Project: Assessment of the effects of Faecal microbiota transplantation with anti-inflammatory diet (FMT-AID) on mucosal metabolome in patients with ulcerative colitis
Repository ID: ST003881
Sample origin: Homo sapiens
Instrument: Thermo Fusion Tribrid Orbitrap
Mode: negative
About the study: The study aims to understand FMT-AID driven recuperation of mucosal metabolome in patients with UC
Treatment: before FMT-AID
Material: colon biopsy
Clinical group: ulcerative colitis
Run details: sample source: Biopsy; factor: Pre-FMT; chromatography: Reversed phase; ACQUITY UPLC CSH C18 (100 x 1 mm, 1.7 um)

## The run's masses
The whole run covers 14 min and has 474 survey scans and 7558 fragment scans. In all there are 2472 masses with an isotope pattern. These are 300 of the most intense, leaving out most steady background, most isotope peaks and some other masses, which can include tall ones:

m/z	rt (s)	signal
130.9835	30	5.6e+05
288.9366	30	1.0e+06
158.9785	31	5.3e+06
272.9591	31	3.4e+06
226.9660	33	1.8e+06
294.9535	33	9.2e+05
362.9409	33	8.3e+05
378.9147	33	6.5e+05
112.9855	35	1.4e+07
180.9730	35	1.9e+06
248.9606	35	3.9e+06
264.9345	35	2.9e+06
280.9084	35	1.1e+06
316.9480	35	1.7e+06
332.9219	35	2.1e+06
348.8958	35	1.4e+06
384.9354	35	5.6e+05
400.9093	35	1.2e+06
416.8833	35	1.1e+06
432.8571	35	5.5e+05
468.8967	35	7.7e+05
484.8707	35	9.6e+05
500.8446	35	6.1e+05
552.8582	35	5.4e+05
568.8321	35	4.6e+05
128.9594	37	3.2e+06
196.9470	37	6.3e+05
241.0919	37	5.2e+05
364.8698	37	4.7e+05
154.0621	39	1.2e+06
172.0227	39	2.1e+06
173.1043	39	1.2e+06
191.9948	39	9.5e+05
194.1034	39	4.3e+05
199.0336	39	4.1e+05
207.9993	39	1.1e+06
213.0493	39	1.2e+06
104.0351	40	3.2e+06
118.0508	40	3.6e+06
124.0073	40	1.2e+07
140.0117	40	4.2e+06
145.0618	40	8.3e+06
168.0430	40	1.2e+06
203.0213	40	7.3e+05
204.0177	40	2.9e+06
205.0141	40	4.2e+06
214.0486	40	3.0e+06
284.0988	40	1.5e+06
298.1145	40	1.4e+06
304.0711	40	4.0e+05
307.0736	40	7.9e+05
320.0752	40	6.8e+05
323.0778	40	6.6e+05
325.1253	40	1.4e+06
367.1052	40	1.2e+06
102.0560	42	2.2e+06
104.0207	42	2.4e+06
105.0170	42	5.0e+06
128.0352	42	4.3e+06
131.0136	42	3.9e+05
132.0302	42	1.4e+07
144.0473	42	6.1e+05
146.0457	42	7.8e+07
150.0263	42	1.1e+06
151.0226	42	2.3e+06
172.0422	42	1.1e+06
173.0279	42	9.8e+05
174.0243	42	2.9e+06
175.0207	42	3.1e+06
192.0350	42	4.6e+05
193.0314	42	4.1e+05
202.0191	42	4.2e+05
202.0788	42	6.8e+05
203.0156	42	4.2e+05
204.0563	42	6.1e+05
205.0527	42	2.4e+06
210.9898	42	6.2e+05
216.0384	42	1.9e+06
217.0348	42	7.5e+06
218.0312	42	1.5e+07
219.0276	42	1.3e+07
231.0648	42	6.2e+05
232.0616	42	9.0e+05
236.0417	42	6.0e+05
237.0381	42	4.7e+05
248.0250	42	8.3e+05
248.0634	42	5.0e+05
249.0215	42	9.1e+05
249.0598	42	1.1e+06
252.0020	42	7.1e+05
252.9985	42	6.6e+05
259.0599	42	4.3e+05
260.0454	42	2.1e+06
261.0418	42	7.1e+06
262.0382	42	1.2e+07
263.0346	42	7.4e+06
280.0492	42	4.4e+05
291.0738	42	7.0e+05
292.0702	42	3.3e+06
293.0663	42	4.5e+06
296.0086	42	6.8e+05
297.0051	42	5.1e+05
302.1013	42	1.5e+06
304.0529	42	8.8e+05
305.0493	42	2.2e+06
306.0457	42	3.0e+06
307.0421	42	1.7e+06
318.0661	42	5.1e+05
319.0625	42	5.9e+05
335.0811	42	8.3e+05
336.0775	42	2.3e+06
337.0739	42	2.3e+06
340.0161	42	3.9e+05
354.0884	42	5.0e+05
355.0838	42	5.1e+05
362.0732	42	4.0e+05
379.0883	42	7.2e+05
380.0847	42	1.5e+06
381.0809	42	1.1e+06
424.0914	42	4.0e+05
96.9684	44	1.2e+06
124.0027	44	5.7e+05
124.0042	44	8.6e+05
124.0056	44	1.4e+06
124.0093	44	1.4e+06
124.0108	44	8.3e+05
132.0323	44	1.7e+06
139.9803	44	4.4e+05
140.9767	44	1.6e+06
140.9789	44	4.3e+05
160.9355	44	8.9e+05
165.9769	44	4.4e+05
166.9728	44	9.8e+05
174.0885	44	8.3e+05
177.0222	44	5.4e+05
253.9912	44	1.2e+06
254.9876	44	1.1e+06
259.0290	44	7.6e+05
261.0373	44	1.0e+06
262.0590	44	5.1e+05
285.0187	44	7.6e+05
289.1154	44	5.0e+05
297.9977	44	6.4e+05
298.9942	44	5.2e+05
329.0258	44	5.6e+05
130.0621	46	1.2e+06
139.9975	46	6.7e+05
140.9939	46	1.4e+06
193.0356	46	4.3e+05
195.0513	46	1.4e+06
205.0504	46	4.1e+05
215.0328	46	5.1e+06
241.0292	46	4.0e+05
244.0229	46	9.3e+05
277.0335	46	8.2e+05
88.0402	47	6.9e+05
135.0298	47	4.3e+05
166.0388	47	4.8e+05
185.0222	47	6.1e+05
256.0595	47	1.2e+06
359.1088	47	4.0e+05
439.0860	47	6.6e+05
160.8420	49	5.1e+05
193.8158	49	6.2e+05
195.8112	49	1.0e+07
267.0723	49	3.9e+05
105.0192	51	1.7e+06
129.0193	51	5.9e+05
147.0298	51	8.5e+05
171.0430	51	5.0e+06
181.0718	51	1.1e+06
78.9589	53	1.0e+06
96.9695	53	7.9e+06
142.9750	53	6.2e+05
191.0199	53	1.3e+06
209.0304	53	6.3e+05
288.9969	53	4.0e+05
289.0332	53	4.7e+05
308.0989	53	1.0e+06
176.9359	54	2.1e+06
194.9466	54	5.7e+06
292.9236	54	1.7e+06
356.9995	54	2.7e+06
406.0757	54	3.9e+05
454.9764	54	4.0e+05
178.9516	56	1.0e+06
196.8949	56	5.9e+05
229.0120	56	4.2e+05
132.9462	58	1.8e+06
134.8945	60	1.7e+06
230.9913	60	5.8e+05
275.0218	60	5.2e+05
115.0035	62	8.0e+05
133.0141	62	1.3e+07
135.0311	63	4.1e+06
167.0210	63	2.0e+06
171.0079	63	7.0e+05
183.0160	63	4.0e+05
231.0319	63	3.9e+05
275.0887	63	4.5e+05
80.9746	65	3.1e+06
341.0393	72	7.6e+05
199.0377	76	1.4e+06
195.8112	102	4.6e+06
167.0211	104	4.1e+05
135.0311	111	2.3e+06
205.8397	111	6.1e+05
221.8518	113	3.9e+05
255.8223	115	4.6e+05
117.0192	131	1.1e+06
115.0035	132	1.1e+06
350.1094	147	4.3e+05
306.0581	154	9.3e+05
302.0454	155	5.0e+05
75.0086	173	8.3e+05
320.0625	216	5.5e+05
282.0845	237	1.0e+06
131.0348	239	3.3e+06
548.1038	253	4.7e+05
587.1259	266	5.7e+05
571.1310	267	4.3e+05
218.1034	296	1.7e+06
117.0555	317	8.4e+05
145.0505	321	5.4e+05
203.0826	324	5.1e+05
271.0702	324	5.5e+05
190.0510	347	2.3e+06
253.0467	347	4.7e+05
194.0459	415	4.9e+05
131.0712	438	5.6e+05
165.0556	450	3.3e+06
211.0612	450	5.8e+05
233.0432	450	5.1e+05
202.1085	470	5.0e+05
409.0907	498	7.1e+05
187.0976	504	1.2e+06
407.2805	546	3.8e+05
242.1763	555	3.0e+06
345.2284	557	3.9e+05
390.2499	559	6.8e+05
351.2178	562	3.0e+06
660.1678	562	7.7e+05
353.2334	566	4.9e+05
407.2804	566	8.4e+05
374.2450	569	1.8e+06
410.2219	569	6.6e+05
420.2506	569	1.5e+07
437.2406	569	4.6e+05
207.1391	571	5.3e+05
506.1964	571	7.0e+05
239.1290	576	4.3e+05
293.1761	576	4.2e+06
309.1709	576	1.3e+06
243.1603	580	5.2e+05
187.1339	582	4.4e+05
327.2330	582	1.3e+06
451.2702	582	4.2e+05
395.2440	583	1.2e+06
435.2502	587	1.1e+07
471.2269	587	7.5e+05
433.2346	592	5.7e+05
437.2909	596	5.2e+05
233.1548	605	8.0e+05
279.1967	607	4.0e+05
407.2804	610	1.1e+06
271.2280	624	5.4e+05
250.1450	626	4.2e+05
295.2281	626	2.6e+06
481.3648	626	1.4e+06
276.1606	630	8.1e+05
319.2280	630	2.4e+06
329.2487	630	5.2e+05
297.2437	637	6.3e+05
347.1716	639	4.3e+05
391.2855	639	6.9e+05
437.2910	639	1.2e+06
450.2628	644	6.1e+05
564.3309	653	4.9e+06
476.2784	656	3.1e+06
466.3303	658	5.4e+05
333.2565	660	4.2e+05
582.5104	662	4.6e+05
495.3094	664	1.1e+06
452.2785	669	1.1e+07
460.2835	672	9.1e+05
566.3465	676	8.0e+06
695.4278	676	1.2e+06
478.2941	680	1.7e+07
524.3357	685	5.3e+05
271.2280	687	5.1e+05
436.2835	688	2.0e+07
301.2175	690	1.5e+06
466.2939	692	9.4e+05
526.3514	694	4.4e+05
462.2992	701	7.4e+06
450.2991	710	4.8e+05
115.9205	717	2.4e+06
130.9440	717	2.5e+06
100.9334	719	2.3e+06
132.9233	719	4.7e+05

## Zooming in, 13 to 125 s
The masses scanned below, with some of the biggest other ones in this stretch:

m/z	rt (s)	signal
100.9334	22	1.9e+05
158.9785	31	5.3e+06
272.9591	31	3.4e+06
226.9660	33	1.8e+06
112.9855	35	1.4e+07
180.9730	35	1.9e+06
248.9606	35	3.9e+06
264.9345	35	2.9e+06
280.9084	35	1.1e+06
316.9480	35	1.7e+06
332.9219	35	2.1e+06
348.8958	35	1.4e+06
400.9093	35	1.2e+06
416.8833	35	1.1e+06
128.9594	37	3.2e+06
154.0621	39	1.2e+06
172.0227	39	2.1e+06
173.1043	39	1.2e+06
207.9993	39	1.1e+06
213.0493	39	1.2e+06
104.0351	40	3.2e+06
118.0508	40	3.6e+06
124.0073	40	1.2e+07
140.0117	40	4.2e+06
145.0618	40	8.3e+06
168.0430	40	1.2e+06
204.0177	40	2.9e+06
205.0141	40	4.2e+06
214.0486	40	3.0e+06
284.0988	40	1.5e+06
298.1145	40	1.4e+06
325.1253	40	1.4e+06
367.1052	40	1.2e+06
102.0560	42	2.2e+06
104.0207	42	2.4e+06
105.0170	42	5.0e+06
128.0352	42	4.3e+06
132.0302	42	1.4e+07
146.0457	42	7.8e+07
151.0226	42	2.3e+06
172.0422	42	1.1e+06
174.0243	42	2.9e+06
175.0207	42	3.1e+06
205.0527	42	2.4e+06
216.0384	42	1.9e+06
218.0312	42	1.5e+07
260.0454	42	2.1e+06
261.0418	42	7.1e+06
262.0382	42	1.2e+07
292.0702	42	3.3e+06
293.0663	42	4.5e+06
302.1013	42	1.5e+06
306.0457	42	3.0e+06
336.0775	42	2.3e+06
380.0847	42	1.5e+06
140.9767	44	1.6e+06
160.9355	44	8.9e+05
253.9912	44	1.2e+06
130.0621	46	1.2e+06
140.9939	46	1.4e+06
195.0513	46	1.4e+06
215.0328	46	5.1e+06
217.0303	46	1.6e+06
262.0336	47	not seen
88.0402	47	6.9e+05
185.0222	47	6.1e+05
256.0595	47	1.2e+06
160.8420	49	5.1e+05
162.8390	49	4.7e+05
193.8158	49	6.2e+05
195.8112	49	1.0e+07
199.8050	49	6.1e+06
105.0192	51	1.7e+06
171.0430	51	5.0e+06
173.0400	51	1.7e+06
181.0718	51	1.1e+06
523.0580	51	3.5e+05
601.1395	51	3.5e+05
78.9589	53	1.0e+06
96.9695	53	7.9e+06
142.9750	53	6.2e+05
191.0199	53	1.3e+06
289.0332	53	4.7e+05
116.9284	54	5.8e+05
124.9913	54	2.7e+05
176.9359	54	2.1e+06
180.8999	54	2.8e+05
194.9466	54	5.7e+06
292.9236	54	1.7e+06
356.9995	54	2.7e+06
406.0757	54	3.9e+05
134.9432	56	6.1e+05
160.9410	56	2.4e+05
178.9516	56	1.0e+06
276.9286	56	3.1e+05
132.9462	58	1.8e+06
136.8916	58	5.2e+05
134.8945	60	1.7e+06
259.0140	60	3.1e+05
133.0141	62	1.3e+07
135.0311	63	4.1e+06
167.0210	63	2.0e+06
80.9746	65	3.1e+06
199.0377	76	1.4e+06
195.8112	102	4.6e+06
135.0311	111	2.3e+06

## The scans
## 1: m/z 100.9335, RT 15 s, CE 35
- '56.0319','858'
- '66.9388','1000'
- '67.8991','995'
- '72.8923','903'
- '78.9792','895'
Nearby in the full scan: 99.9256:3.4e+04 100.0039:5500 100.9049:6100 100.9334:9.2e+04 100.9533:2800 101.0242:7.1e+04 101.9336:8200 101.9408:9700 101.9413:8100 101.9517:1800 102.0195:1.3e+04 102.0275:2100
Reads as inorganic or metal-containing ion. Confidence 0.65.

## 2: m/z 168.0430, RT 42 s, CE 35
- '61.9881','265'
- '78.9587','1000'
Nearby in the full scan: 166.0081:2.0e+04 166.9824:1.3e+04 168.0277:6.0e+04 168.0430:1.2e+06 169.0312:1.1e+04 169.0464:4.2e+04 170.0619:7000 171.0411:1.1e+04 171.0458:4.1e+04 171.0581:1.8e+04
Composition C4H11NO4P-; not identified further. Confidence 0.98. Class: Organic phosphoric acids and derivatives.
Peak formulas, by exact mass: 78.9587 O3P- (loss of C4H11NO)

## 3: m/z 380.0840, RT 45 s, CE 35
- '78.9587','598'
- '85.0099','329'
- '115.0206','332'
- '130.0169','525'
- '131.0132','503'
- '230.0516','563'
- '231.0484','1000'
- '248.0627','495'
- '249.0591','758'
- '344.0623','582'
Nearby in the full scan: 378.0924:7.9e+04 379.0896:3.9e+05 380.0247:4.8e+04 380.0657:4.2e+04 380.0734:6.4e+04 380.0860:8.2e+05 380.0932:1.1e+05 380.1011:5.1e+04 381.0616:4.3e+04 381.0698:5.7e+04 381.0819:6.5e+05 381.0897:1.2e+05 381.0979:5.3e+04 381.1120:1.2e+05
Mass differences fit 2 H2O to 344.0623. Ranked ion formulas (unconfirmed): C16H19N3O4PS-, score 0.39.

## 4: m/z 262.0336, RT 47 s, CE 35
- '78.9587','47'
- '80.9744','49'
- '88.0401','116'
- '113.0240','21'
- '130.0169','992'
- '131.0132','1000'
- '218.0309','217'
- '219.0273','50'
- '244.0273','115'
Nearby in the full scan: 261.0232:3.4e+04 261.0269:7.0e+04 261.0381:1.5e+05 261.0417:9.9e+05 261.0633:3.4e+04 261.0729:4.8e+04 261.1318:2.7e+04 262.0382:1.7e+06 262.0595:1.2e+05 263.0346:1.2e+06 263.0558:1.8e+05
Best ion formula, uncertain: C5H13NO9P-. This ion alone may not settle the call. Much of the strong signal is not assigned to this ion.

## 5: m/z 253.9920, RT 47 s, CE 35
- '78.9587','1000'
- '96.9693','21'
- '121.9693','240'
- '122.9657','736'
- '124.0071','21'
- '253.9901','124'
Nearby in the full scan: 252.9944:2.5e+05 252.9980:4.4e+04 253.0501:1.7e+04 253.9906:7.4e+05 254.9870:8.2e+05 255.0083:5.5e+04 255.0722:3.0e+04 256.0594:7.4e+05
Reads as inorganic or metal-containing ion. Confidence 0.80.

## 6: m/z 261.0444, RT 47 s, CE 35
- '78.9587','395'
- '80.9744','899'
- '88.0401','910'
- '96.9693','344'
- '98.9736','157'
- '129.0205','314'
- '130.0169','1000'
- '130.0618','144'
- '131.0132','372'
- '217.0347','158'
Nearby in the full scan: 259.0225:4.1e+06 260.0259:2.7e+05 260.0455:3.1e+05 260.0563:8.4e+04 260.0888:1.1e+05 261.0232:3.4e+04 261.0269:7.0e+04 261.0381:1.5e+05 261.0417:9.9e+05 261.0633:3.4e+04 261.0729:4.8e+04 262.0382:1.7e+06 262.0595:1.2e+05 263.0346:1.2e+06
Best ion formula, uncertain: C10H13O6S-. This spectrum alone may not be enough to confirm it. Much of the strong signal is not assigned to this ion.

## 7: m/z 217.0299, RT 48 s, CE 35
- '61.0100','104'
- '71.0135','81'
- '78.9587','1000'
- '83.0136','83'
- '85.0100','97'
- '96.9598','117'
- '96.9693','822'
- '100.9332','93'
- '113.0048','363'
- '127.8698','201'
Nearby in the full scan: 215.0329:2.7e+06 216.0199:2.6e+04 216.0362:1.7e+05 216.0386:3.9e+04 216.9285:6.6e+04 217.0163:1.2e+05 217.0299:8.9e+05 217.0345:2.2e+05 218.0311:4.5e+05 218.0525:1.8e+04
Tentatively 2-C-Methylerythritol 4-phosphate, CC(O)(CO)C(O)COP(=O)(O)O (C5H13O7P, [M-H]-). The selected precursor is its M+2 isotope peak. Confidence 0.51.

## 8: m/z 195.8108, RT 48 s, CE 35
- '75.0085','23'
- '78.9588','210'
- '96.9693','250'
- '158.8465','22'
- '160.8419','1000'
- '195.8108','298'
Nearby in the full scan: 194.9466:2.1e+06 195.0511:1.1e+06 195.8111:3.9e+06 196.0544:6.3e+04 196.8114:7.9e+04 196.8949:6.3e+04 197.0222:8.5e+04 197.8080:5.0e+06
Reads as inorganic or metal-containing ion. Confidence 0.80.

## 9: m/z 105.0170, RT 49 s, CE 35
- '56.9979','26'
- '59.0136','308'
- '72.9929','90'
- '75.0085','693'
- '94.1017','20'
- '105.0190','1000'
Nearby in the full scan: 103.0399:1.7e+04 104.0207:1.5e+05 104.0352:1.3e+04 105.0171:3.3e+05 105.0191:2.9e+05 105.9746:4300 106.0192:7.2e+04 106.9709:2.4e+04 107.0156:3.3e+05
Unknown.

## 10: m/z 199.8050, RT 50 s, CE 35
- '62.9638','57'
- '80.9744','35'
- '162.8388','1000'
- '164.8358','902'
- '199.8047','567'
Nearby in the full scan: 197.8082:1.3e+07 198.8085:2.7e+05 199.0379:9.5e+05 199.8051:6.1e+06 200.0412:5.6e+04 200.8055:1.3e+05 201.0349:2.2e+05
Reads as inorganic or metal-containing ion. A better scan would help confirm this. Confidence 0.78.

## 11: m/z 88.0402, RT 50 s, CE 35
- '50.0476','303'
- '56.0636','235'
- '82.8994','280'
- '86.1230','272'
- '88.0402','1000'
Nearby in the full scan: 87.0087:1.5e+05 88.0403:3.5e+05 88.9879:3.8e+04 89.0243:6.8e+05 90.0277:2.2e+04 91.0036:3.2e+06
Best ion formula, uncertain: C3H6NO2-. May be an in-source fragment.

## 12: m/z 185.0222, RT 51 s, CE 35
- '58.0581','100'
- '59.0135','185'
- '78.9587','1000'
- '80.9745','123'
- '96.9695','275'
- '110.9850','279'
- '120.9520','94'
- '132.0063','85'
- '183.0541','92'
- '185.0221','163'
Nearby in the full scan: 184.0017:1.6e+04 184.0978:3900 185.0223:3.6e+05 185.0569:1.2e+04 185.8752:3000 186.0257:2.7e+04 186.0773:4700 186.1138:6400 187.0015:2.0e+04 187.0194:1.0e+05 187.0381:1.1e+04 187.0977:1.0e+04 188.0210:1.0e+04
Reads as inorganic or metal-containing ion. Confidence 0.80.

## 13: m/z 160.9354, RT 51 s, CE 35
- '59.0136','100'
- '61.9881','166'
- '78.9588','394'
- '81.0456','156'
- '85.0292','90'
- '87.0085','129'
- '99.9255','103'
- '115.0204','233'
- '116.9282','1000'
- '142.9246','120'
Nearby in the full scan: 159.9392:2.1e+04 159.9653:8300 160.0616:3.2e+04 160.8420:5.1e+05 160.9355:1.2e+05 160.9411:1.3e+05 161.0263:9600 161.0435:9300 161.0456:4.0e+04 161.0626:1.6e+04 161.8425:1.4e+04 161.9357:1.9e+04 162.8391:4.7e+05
Not annotated. The spectrum may be mixed.

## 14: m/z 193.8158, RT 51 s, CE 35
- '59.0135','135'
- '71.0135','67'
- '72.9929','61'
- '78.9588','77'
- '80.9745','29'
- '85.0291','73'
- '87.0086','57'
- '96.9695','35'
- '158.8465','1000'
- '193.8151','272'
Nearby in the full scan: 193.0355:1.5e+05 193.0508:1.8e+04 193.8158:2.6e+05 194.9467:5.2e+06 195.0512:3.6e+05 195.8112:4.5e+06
No confident match or formula.

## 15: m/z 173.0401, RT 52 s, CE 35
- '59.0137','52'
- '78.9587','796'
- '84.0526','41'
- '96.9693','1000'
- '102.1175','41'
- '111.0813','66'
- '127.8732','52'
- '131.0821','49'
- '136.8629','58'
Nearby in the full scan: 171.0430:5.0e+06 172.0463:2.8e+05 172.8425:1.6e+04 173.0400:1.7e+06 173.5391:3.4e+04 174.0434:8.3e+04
Reads as inorganic or metal-containing ion. Confidence 0.80.

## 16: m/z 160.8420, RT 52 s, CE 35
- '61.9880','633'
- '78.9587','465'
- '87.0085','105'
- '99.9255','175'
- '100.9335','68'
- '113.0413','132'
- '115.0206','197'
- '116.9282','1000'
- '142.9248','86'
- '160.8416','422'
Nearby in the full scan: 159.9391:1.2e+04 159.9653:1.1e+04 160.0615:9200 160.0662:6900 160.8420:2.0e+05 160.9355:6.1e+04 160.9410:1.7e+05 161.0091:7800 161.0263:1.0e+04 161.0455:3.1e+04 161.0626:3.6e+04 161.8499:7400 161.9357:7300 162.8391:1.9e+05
Not annotated. The spectrum may be mixed.

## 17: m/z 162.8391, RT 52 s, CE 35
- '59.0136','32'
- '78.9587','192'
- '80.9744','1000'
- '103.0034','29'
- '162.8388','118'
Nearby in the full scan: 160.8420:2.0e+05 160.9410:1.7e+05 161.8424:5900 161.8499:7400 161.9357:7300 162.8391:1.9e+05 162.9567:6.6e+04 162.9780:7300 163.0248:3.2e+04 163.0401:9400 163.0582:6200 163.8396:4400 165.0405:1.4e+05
Reads as inorganic or metal-containing ion. Confidence 0.80.

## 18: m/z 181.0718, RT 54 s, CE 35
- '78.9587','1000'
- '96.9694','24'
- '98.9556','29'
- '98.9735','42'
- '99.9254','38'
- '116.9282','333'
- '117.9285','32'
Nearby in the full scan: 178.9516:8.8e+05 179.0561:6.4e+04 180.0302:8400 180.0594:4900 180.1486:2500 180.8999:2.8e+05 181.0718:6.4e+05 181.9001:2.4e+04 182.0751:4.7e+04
Best ion formula, uncertain: C6H13O6-. Much of the strong signal is not assigned to this ion.

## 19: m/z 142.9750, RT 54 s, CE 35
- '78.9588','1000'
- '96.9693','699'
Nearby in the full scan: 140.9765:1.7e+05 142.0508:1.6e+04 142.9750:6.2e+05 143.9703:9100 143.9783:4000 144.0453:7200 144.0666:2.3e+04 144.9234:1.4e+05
Best ion formula, uncertain: CH4O6P-. Confidence 0.87.
Peak formulas, by exact mass: 78.9588 O3P- (loss of CH2O2 + H2O) | 96.9693 H2O4P- (loss of CH2O2)

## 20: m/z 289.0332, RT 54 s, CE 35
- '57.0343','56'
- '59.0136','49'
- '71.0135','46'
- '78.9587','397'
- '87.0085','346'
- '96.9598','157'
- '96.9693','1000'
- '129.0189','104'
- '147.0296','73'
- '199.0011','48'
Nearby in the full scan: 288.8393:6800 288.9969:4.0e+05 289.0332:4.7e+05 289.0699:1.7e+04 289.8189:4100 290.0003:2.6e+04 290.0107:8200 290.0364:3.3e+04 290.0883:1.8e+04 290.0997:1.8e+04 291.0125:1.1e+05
Tentatively Sedoheptulose 7-phosphate, O=C(CO)C(O)C(O)C(O)C(O)COP(=O)(O)O (C7H15O10P, [M-H]-). Confidence 0.54.
Possible structures for C7H15O10P [M-H]- (probability): Sedoheptulose 7-phosphate, O=C(CO)C(O)C(O)C(O)C(O)COP(=O)(O)O (0.54) | O=P(O)(O)OCC1OC(O)(CO)C(O)C(O)C1O (0.05) | none of these (0.41)
Peak formulas, by exact mass: 57.0343 C3H5O- | 59.0136 C2H3O2- | 71.0135 C3H3O2- | 78.9587 O3P- | 87.0085 C3H3O3- | 96.9693 H2O4P- (loss of C7H12O6) | 129.0189 C5H5O4- | 147.0296 C5H7O5- (loss of C2H7O5P) | 199.0011 C4H8O7P- (loss of C3H6O3)

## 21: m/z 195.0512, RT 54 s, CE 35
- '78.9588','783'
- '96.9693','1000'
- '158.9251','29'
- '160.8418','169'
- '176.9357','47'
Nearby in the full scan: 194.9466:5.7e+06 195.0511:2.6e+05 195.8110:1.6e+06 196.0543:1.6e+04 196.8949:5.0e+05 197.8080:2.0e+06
Best ion formula, uncertain: C6H11O7-. Much of the strong signal is not assigned to this ion. The spectrum may be mixed.

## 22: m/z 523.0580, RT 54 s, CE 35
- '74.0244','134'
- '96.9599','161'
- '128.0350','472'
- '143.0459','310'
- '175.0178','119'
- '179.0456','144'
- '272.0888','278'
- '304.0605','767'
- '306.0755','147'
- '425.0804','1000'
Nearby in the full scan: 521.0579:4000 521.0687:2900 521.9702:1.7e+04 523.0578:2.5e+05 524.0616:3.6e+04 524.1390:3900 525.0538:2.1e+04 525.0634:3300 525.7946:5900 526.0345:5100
Mass differences fit H3PO4 to 425.0804.

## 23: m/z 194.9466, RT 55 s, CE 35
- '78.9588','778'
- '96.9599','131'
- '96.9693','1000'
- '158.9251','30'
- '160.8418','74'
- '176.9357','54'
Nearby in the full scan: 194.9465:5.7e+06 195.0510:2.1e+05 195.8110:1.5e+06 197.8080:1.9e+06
Reads as inorganic or metal-containing ion. Confidence 0.80.

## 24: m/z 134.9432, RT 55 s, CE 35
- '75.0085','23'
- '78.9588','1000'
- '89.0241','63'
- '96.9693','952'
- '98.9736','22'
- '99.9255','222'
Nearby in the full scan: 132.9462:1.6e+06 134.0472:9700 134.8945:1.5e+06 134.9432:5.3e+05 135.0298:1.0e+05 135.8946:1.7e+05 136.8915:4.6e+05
Reads as inorganic or metal-containing ion. Confidence 0.80. The spectrum may be mixed.

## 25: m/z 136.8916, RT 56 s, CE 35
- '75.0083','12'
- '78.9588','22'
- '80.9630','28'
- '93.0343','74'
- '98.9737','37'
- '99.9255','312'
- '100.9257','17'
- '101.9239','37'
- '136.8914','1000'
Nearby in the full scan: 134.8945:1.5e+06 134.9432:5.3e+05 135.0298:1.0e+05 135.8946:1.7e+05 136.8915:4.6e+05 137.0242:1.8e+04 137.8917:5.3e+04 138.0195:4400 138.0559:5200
Reads as inorganic or metal-containing ion. Confidence 0.80.

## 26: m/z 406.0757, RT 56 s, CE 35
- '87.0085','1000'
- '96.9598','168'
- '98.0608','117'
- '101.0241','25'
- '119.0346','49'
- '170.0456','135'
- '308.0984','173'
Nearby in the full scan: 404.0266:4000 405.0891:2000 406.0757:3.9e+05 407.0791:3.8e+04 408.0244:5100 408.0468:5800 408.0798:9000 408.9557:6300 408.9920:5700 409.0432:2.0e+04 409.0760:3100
C11H21NO13P- fits the precursor's mass; [M-H]- of C11H22NO13P. Structure not assigned.
Peak formulas, by exact mass: 87.0085 C3H3O3- | 98.0608 C5H8NO- | 119.0346 C4H7O4- | 170.0456 C7H8NO4- | 308.0984 C11H18NO9- (loss of H3PO4)

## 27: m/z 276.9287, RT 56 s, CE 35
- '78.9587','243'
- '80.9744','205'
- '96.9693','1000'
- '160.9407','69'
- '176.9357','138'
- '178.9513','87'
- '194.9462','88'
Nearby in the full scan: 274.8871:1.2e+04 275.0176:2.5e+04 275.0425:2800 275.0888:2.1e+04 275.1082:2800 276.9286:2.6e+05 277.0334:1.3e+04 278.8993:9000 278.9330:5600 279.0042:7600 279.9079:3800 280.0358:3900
Reads as inorganic or metal-containing ion. Confidence 0.80.

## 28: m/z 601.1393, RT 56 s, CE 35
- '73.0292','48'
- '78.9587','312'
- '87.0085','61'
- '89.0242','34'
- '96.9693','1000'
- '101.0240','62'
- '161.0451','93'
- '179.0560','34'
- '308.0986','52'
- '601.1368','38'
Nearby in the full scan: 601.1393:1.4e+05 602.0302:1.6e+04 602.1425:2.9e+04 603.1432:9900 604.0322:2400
Ranked ion formulas (unconfirmed): C19H30N4O16P-, score 0.47.

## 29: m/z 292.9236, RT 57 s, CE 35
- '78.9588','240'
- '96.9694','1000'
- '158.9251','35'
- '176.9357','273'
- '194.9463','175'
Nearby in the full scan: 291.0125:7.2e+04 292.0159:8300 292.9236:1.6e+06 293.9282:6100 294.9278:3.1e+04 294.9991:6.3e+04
Reads as inorganic or metal-containing ion. Confidence 0.80.

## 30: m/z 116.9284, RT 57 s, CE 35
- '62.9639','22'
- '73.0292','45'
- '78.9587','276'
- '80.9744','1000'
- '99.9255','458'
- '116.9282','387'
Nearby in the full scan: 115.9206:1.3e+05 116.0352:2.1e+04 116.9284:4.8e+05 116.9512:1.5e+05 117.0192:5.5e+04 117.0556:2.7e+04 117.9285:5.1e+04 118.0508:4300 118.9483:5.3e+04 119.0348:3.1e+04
Reads as inorganic or metal-containing ion. Confidence 0.80.

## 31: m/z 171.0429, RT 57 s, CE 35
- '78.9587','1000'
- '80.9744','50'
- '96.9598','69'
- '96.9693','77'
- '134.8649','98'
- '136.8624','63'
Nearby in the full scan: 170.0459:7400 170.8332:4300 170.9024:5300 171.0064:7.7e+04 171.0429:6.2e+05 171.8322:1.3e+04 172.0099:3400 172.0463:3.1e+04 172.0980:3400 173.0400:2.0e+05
Reads as inorganic or metal-containing ion. Confidence 0.80.

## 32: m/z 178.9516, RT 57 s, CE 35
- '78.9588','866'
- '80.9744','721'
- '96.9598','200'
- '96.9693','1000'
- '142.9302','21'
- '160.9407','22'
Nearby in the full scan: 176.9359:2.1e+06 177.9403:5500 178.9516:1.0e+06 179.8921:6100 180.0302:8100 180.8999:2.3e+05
Reads as inorganic or metal-containing ion. Confidence 0.80.

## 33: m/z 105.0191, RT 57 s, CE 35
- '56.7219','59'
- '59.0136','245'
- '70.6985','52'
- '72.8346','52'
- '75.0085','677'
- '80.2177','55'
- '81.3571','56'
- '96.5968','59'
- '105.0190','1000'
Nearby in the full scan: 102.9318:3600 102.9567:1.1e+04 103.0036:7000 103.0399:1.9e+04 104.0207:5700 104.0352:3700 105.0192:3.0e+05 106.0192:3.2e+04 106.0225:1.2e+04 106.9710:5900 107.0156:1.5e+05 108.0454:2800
Composition C3H5O4-; not identified further. Confidence 0.99.
Peak formulas, by exact mass: 59.0136 C2H3O2- (loss of CH2O2) | 75.0085 C2H3O3- (loss of CH2O) | 105.0190 precursor

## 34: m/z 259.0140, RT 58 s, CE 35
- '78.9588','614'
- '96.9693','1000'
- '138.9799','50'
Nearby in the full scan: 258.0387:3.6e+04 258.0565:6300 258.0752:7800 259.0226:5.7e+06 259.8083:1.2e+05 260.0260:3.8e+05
Reads as inorganic or metal-containing ion. Confidence 0.80. The spectrum may be mixed.

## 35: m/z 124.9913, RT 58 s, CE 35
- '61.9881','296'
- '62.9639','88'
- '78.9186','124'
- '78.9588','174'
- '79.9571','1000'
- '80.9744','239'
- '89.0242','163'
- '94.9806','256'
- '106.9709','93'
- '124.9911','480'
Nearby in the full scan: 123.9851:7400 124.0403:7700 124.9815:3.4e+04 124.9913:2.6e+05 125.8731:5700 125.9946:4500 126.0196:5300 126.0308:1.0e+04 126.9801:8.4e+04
Mass differences fit CH2O to 94.9806.

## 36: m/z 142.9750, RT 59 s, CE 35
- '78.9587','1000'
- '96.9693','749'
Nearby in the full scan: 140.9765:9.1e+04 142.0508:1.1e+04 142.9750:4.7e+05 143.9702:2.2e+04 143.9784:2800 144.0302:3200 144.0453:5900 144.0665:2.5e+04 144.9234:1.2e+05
Best ion formula, uncertain: CH4O6P-. Confidence 0.87.
Peak formulas, by exact mass: 78.9587 O3P- (loss of CH2O2 + H2O) | 96.9693 H2O4P- (loss of CH2O2)

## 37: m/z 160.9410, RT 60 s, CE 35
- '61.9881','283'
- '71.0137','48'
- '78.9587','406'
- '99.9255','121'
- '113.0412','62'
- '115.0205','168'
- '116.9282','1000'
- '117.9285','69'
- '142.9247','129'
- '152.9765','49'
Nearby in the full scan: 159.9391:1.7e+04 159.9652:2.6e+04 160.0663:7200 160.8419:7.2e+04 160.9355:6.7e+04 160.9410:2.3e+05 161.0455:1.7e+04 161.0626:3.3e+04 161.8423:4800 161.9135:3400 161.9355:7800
Reads as inorganic or metal-containing ion. Confidence 0.80.

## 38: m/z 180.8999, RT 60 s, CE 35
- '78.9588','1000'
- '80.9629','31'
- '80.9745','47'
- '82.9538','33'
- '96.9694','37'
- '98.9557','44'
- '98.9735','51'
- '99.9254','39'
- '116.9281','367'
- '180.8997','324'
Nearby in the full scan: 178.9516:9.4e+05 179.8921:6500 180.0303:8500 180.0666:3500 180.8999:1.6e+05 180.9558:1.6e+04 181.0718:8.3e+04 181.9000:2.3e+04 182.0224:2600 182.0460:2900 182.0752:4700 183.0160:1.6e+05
Reads as inorganic or metal-containing ion. Confidence 0.80.

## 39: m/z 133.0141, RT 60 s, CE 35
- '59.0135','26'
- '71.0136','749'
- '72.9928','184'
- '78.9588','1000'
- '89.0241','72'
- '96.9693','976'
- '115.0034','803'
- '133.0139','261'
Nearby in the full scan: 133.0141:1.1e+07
Composition C4H5O5-; not identified further.

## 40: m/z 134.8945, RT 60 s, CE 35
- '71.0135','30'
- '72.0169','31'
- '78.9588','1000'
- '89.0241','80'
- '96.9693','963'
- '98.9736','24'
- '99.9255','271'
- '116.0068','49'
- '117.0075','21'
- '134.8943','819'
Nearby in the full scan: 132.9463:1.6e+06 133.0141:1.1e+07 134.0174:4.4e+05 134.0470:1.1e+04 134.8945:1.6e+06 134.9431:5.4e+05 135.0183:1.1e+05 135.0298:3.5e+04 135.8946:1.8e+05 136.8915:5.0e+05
Reads as inorganic or metal-containing ion. Confidence 0.80.

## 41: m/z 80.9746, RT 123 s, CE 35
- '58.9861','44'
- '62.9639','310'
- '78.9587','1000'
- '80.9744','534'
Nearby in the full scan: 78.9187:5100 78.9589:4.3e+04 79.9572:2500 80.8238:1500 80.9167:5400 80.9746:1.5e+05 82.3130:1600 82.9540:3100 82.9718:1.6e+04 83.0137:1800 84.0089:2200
Composition H2O3P-; not identified further. May be an in-source fragment.

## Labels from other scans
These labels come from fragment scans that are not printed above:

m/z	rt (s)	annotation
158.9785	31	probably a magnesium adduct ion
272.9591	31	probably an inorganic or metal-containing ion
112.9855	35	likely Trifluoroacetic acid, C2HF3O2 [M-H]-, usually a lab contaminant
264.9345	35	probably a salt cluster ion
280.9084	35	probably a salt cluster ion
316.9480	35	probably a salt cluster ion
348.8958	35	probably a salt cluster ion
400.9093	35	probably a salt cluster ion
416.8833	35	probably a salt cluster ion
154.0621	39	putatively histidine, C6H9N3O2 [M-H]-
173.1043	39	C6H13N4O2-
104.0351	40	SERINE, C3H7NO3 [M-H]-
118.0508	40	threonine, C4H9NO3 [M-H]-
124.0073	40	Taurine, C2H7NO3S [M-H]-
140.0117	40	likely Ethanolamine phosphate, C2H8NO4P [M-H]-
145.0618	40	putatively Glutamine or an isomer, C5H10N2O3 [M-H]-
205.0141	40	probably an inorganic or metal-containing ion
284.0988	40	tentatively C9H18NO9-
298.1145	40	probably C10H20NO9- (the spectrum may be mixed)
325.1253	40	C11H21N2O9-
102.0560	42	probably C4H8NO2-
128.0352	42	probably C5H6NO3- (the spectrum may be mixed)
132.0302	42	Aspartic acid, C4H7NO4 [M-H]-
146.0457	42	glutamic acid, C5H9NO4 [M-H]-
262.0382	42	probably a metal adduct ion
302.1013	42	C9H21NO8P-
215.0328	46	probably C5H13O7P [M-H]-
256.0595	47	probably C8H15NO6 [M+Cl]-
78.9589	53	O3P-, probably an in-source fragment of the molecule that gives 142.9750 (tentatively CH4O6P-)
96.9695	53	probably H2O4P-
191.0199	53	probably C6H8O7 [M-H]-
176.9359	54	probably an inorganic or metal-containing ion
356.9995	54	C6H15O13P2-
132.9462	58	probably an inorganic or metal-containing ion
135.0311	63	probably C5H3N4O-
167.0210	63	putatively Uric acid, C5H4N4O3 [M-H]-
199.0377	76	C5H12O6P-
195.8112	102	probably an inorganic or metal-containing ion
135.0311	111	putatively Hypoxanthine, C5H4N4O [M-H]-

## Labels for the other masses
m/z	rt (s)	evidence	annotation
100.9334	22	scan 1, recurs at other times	probably an inorganic or metal-containing ion (perhaps background, or a peak's tail)
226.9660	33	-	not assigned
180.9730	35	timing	probably [M-H+HCOONa]- of the molecule that gives 112.9855 (likely Trifluoroacetic acid), usually a lab contaminant
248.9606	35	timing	probably [2M+Na-2H]- of the molecule that gives 112.9855 (likely Trifluoroacetic acid), usually a lab contaminant
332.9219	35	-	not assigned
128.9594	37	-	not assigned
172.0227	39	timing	probably [M-H+HCOONa]- of the molecule that gives 104.0351 (SERINE)
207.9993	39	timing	probably [M-H+HCOONa]- of the molecule that gives 140.0117 (likely Ethanolamine phosphate)
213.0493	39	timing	probably [M-H+HCOONa]- of the molecule that gives 145.0618 (putatively Glutamine or an isomer)
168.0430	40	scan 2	C4H11NO4P-
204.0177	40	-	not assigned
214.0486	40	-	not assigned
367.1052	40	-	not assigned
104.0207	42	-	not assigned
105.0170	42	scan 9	not assigned
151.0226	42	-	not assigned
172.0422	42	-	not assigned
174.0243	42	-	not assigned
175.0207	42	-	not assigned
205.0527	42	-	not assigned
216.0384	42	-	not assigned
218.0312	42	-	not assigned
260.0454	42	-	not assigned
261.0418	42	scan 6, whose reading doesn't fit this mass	not assigned
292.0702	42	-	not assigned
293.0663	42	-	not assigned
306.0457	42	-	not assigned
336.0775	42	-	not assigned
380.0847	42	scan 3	not assigned
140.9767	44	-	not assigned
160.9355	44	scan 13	not assigned
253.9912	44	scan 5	probably an inorganic or metal-containing ion
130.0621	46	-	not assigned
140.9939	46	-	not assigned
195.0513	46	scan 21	tentatively C6H11O7- (the spectrum may be mixed)
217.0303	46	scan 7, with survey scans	probably an isotope peak of 215.0328
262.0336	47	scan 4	tentatively C5H13NO9P- (the spectrum may be mixed) (not in the survey scan, so doubtful)
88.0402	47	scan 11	tentatively C3H6NO2-
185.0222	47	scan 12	probably an inorganic or metal-containing ion
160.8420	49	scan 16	not assigned
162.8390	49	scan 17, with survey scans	probably an isotope peak of 160.8420
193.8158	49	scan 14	not assigned
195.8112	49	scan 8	probably an inorganic or metal-containing ion
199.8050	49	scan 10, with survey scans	probably an isotope peak of 197.8081
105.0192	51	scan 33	C3H5O4-
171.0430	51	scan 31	probably an inorganic or metal-containing ion
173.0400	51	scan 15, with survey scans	probably an isotope peak of 171.0430
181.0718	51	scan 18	tentatively C6H13O6- (the spectrum may be mixed)
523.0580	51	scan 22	not assigned
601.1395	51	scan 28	not assigned
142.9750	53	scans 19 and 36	tentatively CH4O6P-
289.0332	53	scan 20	tentatively Sedoheptulose 7-phosphate, C7H15O10P [M-H]-
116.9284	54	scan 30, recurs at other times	probably an inorganic or metal-containing ion (perhaps background, or a peak's tail)
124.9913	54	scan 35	not assigned
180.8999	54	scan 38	probably an inorganic or metal-containing ion
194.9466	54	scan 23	probably an inorganic or metal-containing ion
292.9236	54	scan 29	probably an inorganic or metal-containing ion
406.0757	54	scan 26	probably C11H22NO13P [M-H]-
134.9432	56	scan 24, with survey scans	probably an isotope peak of 132.9462
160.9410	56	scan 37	probably an inorganic or metal-containing ion
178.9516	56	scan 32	probably an inorganic or metal-containing ion
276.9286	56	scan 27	probably an inorganic or metal-containing ion
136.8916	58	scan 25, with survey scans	probably an isotope peak of 134.8945
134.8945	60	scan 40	probably an inorganic or metal-containing ion
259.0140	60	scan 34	probably an inorganic or metal-containing ion
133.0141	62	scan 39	probably C4H5O5-
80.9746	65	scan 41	probably H2O3P-

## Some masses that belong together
- At 35 s, 3 masses probably come from one molecule, likely Trifluoroacetic acid (C2HF3O2), usually a lab contaminant: 112.9855 [M-H]-, 180.9730 [M-H+HCOONa]- and 248.9606 [2M+Na-2H]-.
- At 40 s, 2 masses probably come from one molecule, putatively Glutamine or an isomer (C5H10N2O3): 145.0618 [M-H]- and 213.0493 [M-H+HCOONa]-.
- At 40 s, 2 masses probably come from one molecule, likely Ethanolamine phosphate (C2H8NO4P): 140.0117 [M-H]- and 207.9993 [M-H+HCOONa]-.
- At 40 s, 2 masses probably come from one molecule, SERINE (C3H7NO3): 104.0351 [M-H]- and 172.0227 [M-H+HCOONa]-.